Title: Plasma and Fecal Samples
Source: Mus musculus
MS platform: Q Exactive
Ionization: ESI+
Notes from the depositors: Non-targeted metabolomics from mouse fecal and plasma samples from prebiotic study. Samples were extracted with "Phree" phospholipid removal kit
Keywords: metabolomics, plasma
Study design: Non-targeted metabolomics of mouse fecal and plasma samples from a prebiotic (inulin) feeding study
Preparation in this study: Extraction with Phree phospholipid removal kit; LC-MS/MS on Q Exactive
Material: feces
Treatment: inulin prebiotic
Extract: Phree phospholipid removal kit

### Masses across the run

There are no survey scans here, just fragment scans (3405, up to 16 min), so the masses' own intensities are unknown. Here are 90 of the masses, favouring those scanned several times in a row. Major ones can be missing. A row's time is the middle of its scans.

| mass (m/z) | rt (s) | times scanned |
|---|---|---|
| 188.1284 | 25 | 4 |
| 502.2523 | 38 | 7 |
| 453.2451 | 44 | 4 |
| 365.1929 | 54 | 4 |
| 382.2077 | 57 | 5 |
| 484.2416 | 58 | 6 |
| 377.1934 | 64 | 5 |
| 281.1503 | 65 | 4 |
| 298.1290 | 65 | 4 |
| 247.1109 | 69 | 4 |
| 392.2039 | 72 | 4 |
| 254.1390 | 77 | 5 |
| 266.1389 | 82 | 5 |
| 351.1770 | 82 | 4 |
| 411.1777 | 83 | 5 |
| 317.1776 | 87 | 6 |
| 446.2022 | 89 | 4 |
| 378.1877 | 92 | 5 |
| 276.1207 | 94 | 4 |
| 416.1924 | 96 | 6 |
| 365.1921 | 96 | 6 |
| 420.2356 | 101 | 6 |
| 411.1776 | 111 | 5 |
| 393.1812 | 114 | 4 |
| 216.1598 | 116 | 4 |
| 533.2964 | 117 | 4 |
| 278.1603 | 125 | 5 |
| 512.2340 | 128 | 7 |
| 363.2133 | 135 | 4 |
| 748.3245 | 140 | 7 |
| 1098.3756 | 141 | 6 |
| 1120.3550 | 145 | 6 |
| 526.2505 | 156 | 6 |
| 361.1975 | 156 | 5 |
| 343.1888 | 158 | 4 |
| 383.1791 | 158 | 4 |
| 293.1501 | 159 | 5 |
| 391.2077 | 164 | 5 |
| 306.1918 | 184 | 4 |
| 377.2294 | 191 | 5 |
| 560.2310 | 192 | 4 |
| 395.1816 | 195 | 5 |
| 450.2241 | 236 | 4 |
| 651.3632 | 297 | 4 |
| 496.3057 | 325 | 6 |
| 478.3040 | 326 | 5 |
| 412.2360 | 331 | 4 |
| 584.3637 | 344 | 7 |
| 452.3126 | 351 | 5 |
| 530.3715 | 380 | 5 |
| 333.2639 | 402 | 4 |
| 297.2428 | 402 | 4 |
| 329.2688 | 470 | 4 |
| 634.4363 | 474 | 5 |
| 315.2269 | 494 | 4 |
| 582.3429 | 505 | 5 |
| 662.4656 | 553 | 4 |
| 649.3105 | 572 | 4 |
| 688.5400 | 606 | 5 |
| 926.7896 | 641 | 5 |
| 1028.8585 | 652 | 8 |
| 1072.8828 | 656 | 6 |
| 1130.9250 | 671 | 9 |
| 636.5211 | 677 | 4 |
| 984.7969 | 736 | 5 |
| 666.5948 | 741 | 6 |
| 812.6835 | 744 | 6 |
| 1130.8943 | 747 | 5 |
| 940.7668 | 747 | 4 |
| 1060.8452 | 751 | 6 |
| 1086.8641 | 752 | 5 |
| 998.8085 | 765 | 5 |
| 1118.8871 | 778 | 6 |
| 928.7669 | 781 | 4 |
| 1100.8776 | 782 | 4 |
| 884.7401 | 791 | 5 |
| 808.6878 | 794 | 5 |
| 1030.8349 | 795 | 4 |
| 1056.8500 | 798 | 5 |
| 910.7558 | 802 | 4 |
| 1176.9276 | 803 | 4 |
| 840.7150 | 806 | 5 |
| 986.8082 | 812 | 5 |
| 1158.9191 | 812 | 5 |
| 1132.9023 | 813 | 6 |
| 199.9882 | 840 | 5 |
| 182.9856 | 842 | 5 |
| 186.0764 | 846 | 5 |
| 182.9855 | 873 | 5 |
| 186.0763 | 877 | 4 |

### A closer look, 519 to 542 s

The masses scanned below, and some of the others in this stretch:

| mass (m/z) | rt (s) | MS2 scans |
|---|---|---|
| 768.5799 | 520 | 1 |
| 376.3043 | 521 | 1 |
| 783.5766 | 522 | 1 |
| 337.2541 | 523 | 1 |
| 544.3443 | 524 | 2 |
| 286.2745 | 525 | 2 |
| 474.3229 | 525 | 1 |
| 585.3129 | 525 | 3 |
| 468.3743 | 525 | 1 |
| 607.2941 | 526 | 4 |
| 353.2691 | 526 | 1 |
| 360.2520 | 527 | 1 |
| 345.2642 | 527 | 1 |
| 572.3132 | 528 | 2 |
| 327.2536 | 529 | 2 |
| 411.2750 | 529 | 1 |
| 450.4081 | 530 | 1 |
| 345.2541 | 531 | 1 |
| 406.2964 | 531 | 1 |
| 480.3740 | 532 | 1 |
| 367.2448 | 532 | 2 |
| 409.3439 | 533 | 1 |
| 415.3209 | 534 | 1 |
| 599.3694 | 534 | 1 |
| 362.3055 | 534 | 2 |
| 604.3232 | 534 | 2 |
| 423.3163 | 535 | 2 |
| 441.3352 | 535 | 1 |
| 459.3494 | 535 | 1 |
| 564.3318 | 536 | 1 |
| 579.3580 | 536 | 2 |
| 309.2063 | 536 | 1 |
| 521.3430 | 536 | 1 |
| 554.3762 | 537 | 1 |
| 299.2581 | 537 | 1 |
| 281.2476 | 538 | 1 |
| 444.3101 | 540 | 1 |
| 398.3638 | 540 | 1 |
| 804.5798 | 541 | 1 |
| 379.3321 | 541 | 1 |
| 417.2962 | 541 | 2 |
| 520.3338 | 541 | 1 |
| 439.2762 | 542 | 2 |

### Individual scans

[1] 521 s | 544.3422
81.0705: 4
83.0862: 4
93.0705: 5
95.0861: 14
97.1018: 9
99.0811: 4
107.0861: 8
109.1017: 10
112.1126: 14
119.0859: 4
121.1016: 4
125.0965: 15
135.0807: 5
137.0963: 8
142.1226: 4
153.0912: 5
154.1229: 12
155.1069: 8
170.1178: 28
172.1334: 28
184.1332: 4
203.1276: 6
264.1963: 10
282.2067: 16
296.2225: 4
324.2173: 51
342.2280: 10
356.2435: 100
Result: Candidate ion formulas, none certain: C28H51NO7P+, score 0.13. Low-mass fragments fit 154.1229 C9H16NO+, 135.0807 C9H11O+, 125.0965 C8H13O+, 112.1126 C7H14N+, 109.1017 C8H13+, 107.0861 C8H11+, 97.1018 C7H13+, 95.0861 C7H11+, 93.0705 C7H9+.

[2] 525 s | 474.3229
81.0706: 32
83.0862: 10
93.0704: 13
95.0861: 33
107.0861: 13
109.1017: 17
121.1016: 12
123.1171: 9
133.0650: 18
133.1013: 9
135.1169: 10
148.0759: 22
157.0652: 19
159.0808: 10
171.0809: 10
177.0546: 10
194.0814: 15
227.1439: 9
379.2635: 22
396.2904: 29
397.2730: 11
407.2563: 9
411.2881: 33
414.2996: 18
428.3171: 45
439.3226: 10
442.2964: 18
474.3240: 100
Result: Best ion formula, uncertain: C28H44NO5+. Confidence 0.70.
Peaks:
81.0706 = C6H9+
83.0862 = C6H11+
93.0704 = C7H9+
95.0861 = C7H11+
107.0861 = C8H11+
109.1017 = C8H13+
121.1016 = C9H13+
123.1171 = C9H15+
133.0650 = C9H9O+
133.1013 = C10H13+
135.1169 = C10H15+
148.0759 = C9H10NO+
157.0652 = C11H9O+
159.0808 = C11H11O+
171.0809 = C12H11O+
177.0546 = C10H9O3+
194.0814 = C10H12NO3+
227.1439 = C16H19O+
379.2635 = C26H35O2+
396.2904 = C26H38NO2+ (C2H6O3 lost)
397.2730 = C26H37O3+ (C2H7NO2 lost)
414.2996 = C26H40NO3+ (C2H4O2 lost)
428.3171 = C27H42NO3+ (CH2O2 lost)
442.2964 = C27H40NO4+ (CH4O lost)
474.3240 = C28H44NO5+ (precursor)

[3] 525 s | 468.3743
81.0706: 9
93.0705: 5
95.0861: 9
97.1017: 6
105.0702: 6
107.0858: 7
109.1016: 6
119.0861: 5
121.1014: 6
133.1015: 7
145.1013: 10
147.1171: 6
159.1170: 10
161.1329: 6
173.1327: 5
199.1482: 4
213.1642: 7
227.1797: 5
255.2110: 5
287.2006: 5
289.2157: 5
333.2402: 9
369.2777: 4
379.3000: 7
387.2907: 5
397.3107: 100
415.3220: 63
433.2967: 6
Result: Low-mass fragments fit 173.1327 C13H17+, 161.1329 C12H17+, 159.1170 C12H15+, 147.1171 C11H15+, 145.1013 C11H13+, 133.1015 C10H13+, 121.1014 C9H13+, 119.0861 C9H11+, 109.1016 C8H13+, 107.0858 C8H11+, 105.0702 C8H9+, 97.1017 C7H13+, 95.0861 C7H11+, 93.0705 C7H9+, 81.0706 C6H9+.

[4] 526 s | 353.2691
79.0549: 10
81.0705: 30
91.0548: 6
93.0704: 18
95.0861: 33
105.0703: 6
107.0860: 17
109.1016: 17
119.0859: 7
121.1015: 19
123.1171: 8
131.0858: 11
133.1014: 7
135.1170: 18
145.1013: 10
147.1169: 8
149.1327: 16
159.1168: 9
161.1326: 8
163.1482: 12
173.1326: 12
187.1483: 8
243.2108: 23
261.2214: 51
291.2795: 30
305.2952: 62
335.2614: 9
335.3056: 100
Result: The ion is C21H37O4+. Confidence 1.00.
Peaks:
79.0549 = C6H7+
81.0705 = C6H9+
91.0548 = C7H7+
93.0704 = C7H9+
95.0861 = C7H11+
105.0703 = C8H9+
107.0860 = C8H11+
109.1016 = C8H13+
119.0859 = C9H11+
121.1015 = C9H13+
123.1171 = C9H15+
131.0858 = C10H11+
133.1014 = C10H13+
135.1170 = C10H15+
145.1013 = C11H13+
147.1169 = C11H15+
149.1327 = C11H17+
159.1168 = C12H15+
161.1326 = C12H17+ (C9H20O4 lost)
163.1482 = C12H19+ (C9H18O4 lost)
173.1326 = C13H17+
187.1483 = C14H19+
243.2108 = C18H27+
261.2214 = C18H29O+ (C3H8O3 lost)

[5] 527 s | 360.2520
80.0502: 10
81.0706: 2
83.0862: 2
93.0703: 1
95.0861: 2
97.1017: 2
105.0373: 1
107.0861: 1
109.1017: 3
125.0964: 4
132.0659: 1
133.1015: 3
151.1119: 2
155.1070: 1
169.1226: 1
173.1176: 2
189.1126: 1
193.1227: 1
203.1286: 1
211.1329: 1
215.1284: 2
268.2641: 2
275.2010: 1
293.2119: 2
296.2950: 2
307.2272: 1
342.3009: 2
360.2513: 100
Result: Candidate ion formulas, none certain: C22H34NO3+, score 0.77. Top candidate: [M+H]+ of C22H33NO3. If C22H34NO3+: fragment formulas: 307.2272 C19H31O3+, 293.2119 C18H29O3+, 275.2010 C18H27O2+, 211.1329 C12H19O3+, 193.1227 C12H17O2+, 173.1176 C9H17O3+, 169.1226 C10H17O2+, 155.1070 C9H15O2+, 151.1119 C10H15O+, 133.1015 C10H13+, 132.0659 C5H10NO3+, 125.0964 C8H13O+, 109.1017 C8H13+, 107.0861 C8H11+, 97.1017 C7H13+, 95.0861 C7H11+, 93.0703 C7H9+, 83.0862 C6H11+, 81.0706 C6H9+, 80.0502 C5H6N+.

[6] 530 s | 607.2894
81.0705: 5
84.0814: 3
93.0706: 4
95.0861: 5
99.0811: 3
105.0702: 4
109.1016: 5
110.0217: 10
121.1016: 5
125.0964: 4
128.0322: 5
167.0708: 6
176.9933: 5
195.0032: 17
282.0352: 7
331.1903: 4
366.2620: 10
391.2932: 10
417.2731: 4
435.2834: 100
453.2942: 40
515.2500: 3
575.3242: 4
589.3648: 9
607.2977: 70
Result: Low-mass fragments fit 95.0861 C7H11+, 81.0705 C6H9+.

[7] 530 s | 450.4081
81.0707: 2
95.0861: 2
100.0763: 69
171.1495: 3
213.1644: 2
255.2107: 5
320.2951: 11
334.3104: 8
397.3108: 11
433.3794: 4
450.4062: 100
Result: Ion C27H52N3O2+, likely [M+H]+ of C27H51N3O2; structure open. Confidence 0.90.
Structure candidates for C27H51N3O2 [M+H]+, most likely first:
CCCCCC=CCC=CCCCCCCCC(=O)NCCCCNCCCNC(C)=O (in silico) (0.08)
something else (0.92)
Peaks:
100.0763 = C5H10NO+
171.1495 = C9H19N2O+
320.2951 = C21H38NO+ (C6H14N2O lost)
334.3104 = C22H40NO+ (C5H12N2O lost)
433.3794 = C27H49N2O2+ (NH3 lost)
450.4062 = C27H52N3O2+ (precursor)

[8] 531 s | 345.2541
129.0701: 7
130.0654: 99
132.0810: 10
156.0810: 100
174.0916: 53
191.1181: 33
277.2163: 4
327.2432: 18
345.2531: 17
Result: Ion C21H33N2O2+, likely [M+H]+ of C21H32N2O2; structure open. Confidence 0.98. Class: Indoles and derivatives.
Structure candidates for C21H32N2O2 [M+H]+, most likely first:
CCCCCCCCCC(=O)NC(CO)Cc1c[nH]c2ccccc12 (in silico) (0.21)
something else (0.79)
Peaks:
129.0701 = C10H9+
130.0654 = C9H8N+
132.0810 = C9H10N+
156.0810 = C11H10N+ (C10H23NO2 lost)
174.0916 = C11H12NO+ (C10H21NO lost)
191.1181 = C11H15N2O+ (C10H18O lost)
327.2432 = C21H31N2O+ (H2O lost)
345.2531 = C21H33N2O2+ (precursor)

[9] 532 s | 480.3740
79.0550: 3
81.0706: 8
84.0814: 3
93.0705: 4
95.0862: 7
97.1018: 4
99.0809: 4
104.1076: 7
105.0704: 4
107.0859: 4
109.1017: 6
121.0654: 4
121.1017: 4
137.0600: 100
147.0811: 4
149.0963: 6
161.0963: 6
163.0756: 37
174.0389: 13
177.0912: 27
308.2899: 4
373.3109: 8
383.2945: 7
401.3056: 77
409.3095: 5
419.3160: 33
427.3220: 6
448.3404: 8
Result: Low-mass fragments fit 109.1017 C8H13+, 104.1076 C5H14NO+, 95.0862 C7H11+, 81.0706 C6H9+.

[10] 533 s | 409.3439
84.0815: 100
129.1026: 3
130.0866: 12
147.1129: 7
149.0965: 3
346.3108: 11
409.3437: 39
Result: Ion C24H45N2O3+, likely [M+H]+ of C24H44N2O3; structure open. Confidence 0.99. Class: Carboxylic acids and derivatives.
Peaks:
84.0815 = C5H10N+
130.0866 = C6H12NO2+
147.1129 = C6H15N2O2+
346.3108 = C23H40NO+ (CH5NO2 lost)
409.3437 = C24H45N2O3+ (precursor)

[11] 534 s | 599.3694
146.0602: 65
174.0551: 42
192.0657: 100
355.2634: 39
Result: Ion C34H51N2O7+, likely [M+NH4]+ of C34H47NO7; structure open. Confidence 0.98. Class: Steroids and steroid derivatives.
Structure candidates for C34H47NO7 [M+NH4]+, most likely first:
CC(CCC(=O)O)C1CCC2C3C(O)CC4CC(OC(=O)CC5C(=O)Nc6ccccc65)CCC4(C)C3CC(O)C12C (in silico) (0.15)
something else (0.85)
Peaks:
146.0602 = C9H8NO+
174.0551 = C10H8NO2+
192.0657 = C10H10NO3+
355.2634 = C24H35O2+

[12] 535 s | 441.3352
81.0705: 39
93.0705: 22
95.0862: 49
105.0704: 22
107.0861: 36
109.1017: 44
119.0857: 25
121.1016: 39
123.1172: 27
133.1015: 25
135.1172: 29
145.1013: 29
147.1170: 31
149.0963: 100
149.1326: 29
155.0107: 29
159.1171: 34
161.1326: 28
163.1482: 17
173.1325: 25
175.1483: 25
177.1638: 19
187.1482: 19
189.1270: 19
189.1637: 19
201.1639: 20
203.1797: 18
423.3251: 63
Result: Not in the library, but it fragments like Enoxolone (CC1(C(=O)O)CCC2(C)CCC3(C)C(=C2C1)CC(=O)C1C2(C)CCC(O)C(C)(C)C2CCC13C) offset by -30.0106 = -CH2O. That gives C29H44O3 ([M+H]+). The formula is firmer than the structure.
Peaks:
81.0705 = C6H9+
93.0705 = C7H9+
95.0862 = C7H11+
105.0704 = C8H9+
107.0861 = C8H11+
109.1017 = C8H13+
119.0857 = C9H11+
121.1016 = C9H13+
123.1172 = C9H15+
133.1015 = C10H13+
135.1172 = C10H15+
145.1013 = C11H13+
147.1170 = C11H15+
149.0963 = C10H13O+
149.1326 = C11H17+
159.1171 = C12H15+
161.1326 = C12H17+
163.1482 = C12H19+
173.1325 = C13H17+
175.1483 = C13H19+
177.1638 = C13H21+
187.1482 = C14H19+
189.1637 = C14H21+
423.3251 = C29H43O2+ (H2O lost)

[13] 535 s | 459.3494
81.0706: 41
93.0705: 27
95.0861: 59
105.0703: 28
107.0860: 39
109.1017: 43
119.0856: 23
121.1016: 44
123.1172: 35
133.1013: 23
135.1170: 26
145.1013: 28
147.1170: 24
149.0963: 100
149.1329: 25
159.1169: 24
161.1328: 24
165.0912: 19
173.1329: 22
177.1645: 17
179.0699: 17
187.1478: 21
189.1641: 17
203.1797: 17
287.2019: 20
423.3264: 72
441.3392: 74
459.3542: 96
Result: Formula only (level 4): C29H46O4, [M+H]+.
Peaks:
81.0706 = C6H9+
93.0705 = C7H9+
95.0861 = C7H11+
105.0703 = C8H9+
107.0860 = C8H11+
109.1017 = C8H13+
119.0856 = C9H11+
121.1016 = C9H13+
123.1172 = C9H15+
133.1013 = C10H13+
135.1170 = C10H15+
145.1013 = C11H13+
147.1170 = C11H15+
149.0963 = C10H13O+
149.1329 = C11H17+
159.1169 = C12H15+
161.1328 = C12H17+
165.0912 = C10H13O2+
173.1329 = C13H17+
177.1645 = C13H21+
179.0699 = C10H11O3+
187.1478 = C14H19+
189.1641 = C14H21+
203.1797 = C15H23+
287.2019 = C19H27O2+ (C10H20O2 lost)
423.3264 = C29H43O2+ (2 H2O lost)
441.3392 = C29H45O3+ (H2O lost)

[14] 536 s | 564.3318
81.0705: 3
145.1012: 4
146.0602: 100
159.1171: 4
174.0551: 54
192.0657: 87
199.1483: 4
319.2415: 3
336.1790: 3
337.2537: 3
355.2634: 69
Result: Comes out with scan 11, and the two masses fit one molecule, C34H47NO7, as [M+NH4]+ there and [M+H-H2O]+ here. The ion is then C34H46NO6+.
Structure candidates for C34H45NO6 [M+H]+, most likely first:
CC(CCC(=O)O)C1CCC2C3C(=O)CC4CC(OC(=O)CC5C(=O)Nc6ccccc65)CCC4(C)C3CCC12C (in silico) (0.14)
CC(CCC(=O)O)C1CCC2C3CCC4CC(OC(=O)CC5C(=O)Nc6ccccc65)CCC4(C)C3CC(=O)C12C (in silico) (0.05)
something else (0.81)
Peaks:
145.1012 = C11H13+
146.0602 = C9H8NO+
174.0551 = C10H8NO2+
192.0657 = C10H10NO3+
199.1483 = C15H19+
355.2634 = C24H35O2+

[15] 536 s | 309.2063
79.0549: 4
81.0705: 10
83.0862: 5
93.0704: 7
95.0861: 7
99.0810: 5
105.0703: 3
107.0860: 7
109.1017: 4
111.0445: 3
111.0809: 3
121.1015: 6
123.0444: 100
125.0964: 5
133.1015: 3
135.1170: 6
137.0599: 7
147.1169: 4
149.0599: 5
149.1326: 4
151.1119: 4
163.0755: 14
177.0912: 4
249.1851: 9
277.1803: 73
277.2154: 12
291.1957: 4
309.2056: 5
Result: The ion is C18H29O4+. Confidence 1.00.
Peaks:
79.0549 = C6H7+
81.0705 = C6H9+
83.0862 = C6H11+
93.0704 = C7H9+
95.0861 = C7H11+
99.0810 = C6H11O+
107.0860 = C8H11+
109.1017 = C8H13+
121.1015 = C9H13+ (C9H16O4 lost)
123.0444 = C7H7O2+ (C11H22O2 lost)
125.0964 = C8H13O+ (C10H16O3 lost)
135.1170 = C10H15+ (C8H14O4 lost)
137.0599 = C8H9O2+ (C10H20O2 lost)
147.1169 = C11H15+ (C7H14O4 lost)
149.0599 = C9H9O2+ (C9H20O2 lost)
149.1326 = C11H17+ (C7H12O4 lost)
163.0755 = C10H11O2+ (C8H18O2 lost)
249.1851 = C16H25O2+ (C2H4O2 lost)
277.1803 = C17H25O3+ (CH4O lost)
291.1957 = C18H27O3+ (H2O lost)
309.2056 = C18H29O4+ (precursor)

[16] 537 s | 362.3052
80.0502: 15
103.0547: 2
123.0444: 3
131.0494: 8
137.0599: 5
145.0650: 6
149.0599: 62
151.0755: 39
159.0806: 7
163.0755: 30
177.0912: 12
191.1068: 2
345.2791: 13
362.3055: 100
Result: The ion is C23H40NO2+. Confidence 0.99. Class: Carboxylic acids and derivatives.
Peaks:
80.0502 = C5H6N+
123.0444 = C7H7O2+
131.0494 = C9H7O+
137.0599 = C8H9O2+
145.0650 = C10H9O+
149.0599 = C9H9O2+
151.0755 = C9H11O2+
159.0806 = C11H11O+
163.0755 = C10H11O2+ (C13H29N lost)
177.0912 = C11H13O2+ (C12H27N lost)
345.2791 = C23H37O2+ (NH3 lost)
362.3055 = C23H40NO2+ (precursor)

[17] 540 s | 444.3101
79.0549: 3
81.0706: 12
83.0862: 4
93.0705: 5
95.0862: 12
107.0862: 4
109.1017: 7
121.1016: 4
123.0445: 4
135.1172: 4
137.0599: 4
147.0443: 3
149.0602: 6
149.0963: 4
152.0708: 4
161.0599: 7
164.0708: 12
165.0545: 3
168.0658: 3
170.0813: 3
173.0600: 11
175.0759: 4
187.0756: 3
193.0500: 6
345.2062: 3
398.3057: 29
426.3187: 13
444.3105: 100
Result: Best ion formula, uncertain: C27H42NO4+. Confidence 0.80.
Structure candidates for C27H41NO4 [M+H]+, most likely first:
CCC=CCC=CCC=CCCCCCCCCNC(Cc1ccc(O)c(O)c1)C(=O)O (in silico) (0.10)
something else (0.90)
Peaks:
79.0549 = C6H7+
81.0706 = C6H9+
83.0862 = C6H11+
93.0705 = C7H9+
95.0862 = C7H11+
107.0862 = C8H11+
109.1017 = C8H13+
121.1016 = C9H13+
123.0445 = C7H7O2+
135.1172 = C10H15+
137.0599 = C8H9O2+
147.0443 = C9H7O2+
149.0602 = C9H9O2+
149.0963 = C10H13O+
152.0708 = C8H10NO2+
161.0599 = C10H9O2+
164.0708 = C9H10NO2+
165.0545 = C9H9O3+
168.0658 = C8H10NO3+
170.0813 = C8H12NO3+
173.0600 = C11H9O2+
175.0759 = C11H11O2+
187.0756 = C12H11O2+
193.0500 = C10H9O4+
345.2062 = C21H29O4+ (C6H13N lost)
398.3057 = C26H40NO2+ (CH2O2 lost)
444.3105 = C27H42NO4+ (precursor)

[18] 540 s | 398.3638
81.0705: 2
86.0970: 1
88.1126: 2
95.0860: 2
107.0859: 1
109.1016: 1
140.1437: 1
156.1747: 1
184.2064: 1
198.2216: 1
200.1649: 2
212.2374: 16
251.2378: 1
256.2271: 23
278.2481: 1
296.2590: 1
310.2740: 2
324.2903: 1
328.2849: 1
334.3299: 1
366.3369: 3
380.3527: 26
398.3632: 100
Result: Ion C24H48NO3+, likely [M+H]+ of C24H47NO3; structure open. Confidence 0.71.
Peaks:
81.0705 = C6H9+
88.1126 = C5H14N+
95.0860 = C7H11+
109.1016 = C8H13+
156.1747 = C10H22N+
198.2216 = C13H28N+
200.1649 = C11H22NO2+ (C13H26O lost)
212.2374 = C14H30N+ (C10H18O3 lost)
256.2271 = C15H30NO2+ (C9H18O lost)
296.2590 = C18H34NO2+ (C6H14O lost)
310.2740 = C19H36NO2+ (C5H12O lost)
366.3369 = C23H44NO2+ (CH4O lost)
380.3527 = C24H46NO2+ (H2O lost)
398.3632 = C24H48NO3+ (precursor)

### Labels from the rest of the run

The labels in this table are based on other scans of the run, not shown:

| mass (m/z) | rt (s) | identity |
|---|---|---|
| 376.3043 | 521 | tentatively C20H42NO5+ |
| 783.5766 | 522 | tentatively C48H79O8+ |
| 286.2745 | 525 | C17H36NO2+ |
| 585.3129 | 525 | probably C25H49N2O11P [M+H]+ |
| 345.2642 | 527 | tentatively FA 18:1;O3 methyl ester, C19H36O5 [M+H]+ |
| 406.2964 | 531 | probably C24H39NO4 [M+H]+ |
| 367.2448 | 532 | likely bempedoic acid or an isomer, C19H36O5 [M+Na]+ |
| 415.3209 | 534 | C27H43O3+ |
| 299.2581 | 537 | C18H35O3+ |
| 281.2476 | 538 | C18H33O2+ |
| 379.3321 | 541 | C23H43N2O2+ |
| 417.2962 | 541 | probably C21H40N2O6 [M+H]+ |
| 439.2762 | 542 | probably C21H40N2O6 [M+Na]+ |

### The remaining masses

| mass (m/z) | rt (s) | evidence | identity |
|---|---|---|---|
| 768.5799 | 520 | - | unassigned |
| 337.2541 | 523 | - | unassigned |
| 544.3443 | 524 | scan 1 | unassigned |
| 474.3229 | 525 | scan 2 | tentatively C28H44NO5+ |
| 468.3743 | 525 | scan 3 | unassigned |
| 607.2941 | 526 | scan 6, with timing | probably [M+Na]+ of the molecule that gives 585.3129 (C25H49N2O11P) |
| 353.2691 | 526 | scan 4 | C21H37O4+ |
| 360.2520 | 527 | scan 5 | unassigned |
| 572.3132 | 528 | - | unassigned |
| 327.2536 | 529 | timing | probably [M+H-H2O]+ of the molecule that gives 345.2642 (tentatively FA 18:1;O3 methyl ester) |
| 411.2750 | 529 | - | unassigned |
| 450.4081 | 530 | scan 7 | probably C27H51N3O2 [M+H]+ |
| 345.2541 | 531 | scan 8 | probably C21H32N2O2 [M+H]+ |
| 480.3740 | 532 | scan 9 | unassigned |
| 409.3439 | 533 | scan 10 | probably C24H44N2O3 [M+H]+ |
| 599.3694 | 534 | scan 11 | probably C34H47NO7 [M+NH4]+ |
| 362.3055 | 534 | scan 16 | C23H40NO2+ |
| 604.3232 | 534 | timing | probably [M+Na]+ of the molecule that gives 599.3694 (C34H47NO7) |
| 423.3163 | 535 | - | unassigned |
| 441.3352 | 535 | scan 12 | probably C29H44O3 [M+H]+ |
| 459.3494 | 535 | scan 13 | probably C29H46O4 [M+H]+ |
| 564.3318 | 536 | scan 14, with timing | probably [M+H-H2O]+ of the molecule that gives 599.3694 (C34H47NO7) |
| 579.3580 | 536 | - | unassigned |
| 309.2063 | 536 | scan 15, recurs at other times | C18H29O4+ (perhaps background, or a peak's tail) |
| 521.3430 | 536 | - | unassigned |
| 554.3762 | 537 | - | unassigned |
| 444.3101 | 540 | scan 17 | tentatively C27H42NO4+ |
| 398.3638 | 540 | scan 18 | probably C24H47NO3 [M+H]+ |
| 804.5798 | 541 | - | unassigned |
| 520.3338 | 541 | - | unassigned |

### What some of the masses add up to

- At 525 s, 2 masses probably come from one molecule, C25H49N2O11P: 585.3129 [M+H]+ and 607.2941 [M+Na]+.
- At 527 s, 2 masses probably come from one molecule, tentatively FA 18:1;O3 methyl ester (C19H36O5): 345.2642 [M+H]+ and 327.2536 [M+H-H2O]+.
- At 534 s, 3 masses probably come from one molecule, C34H47NO7: 599.3694 [M+NH4]+, 604.3232 [M+Na]+ and 564.3318 [M+H-H2O]+.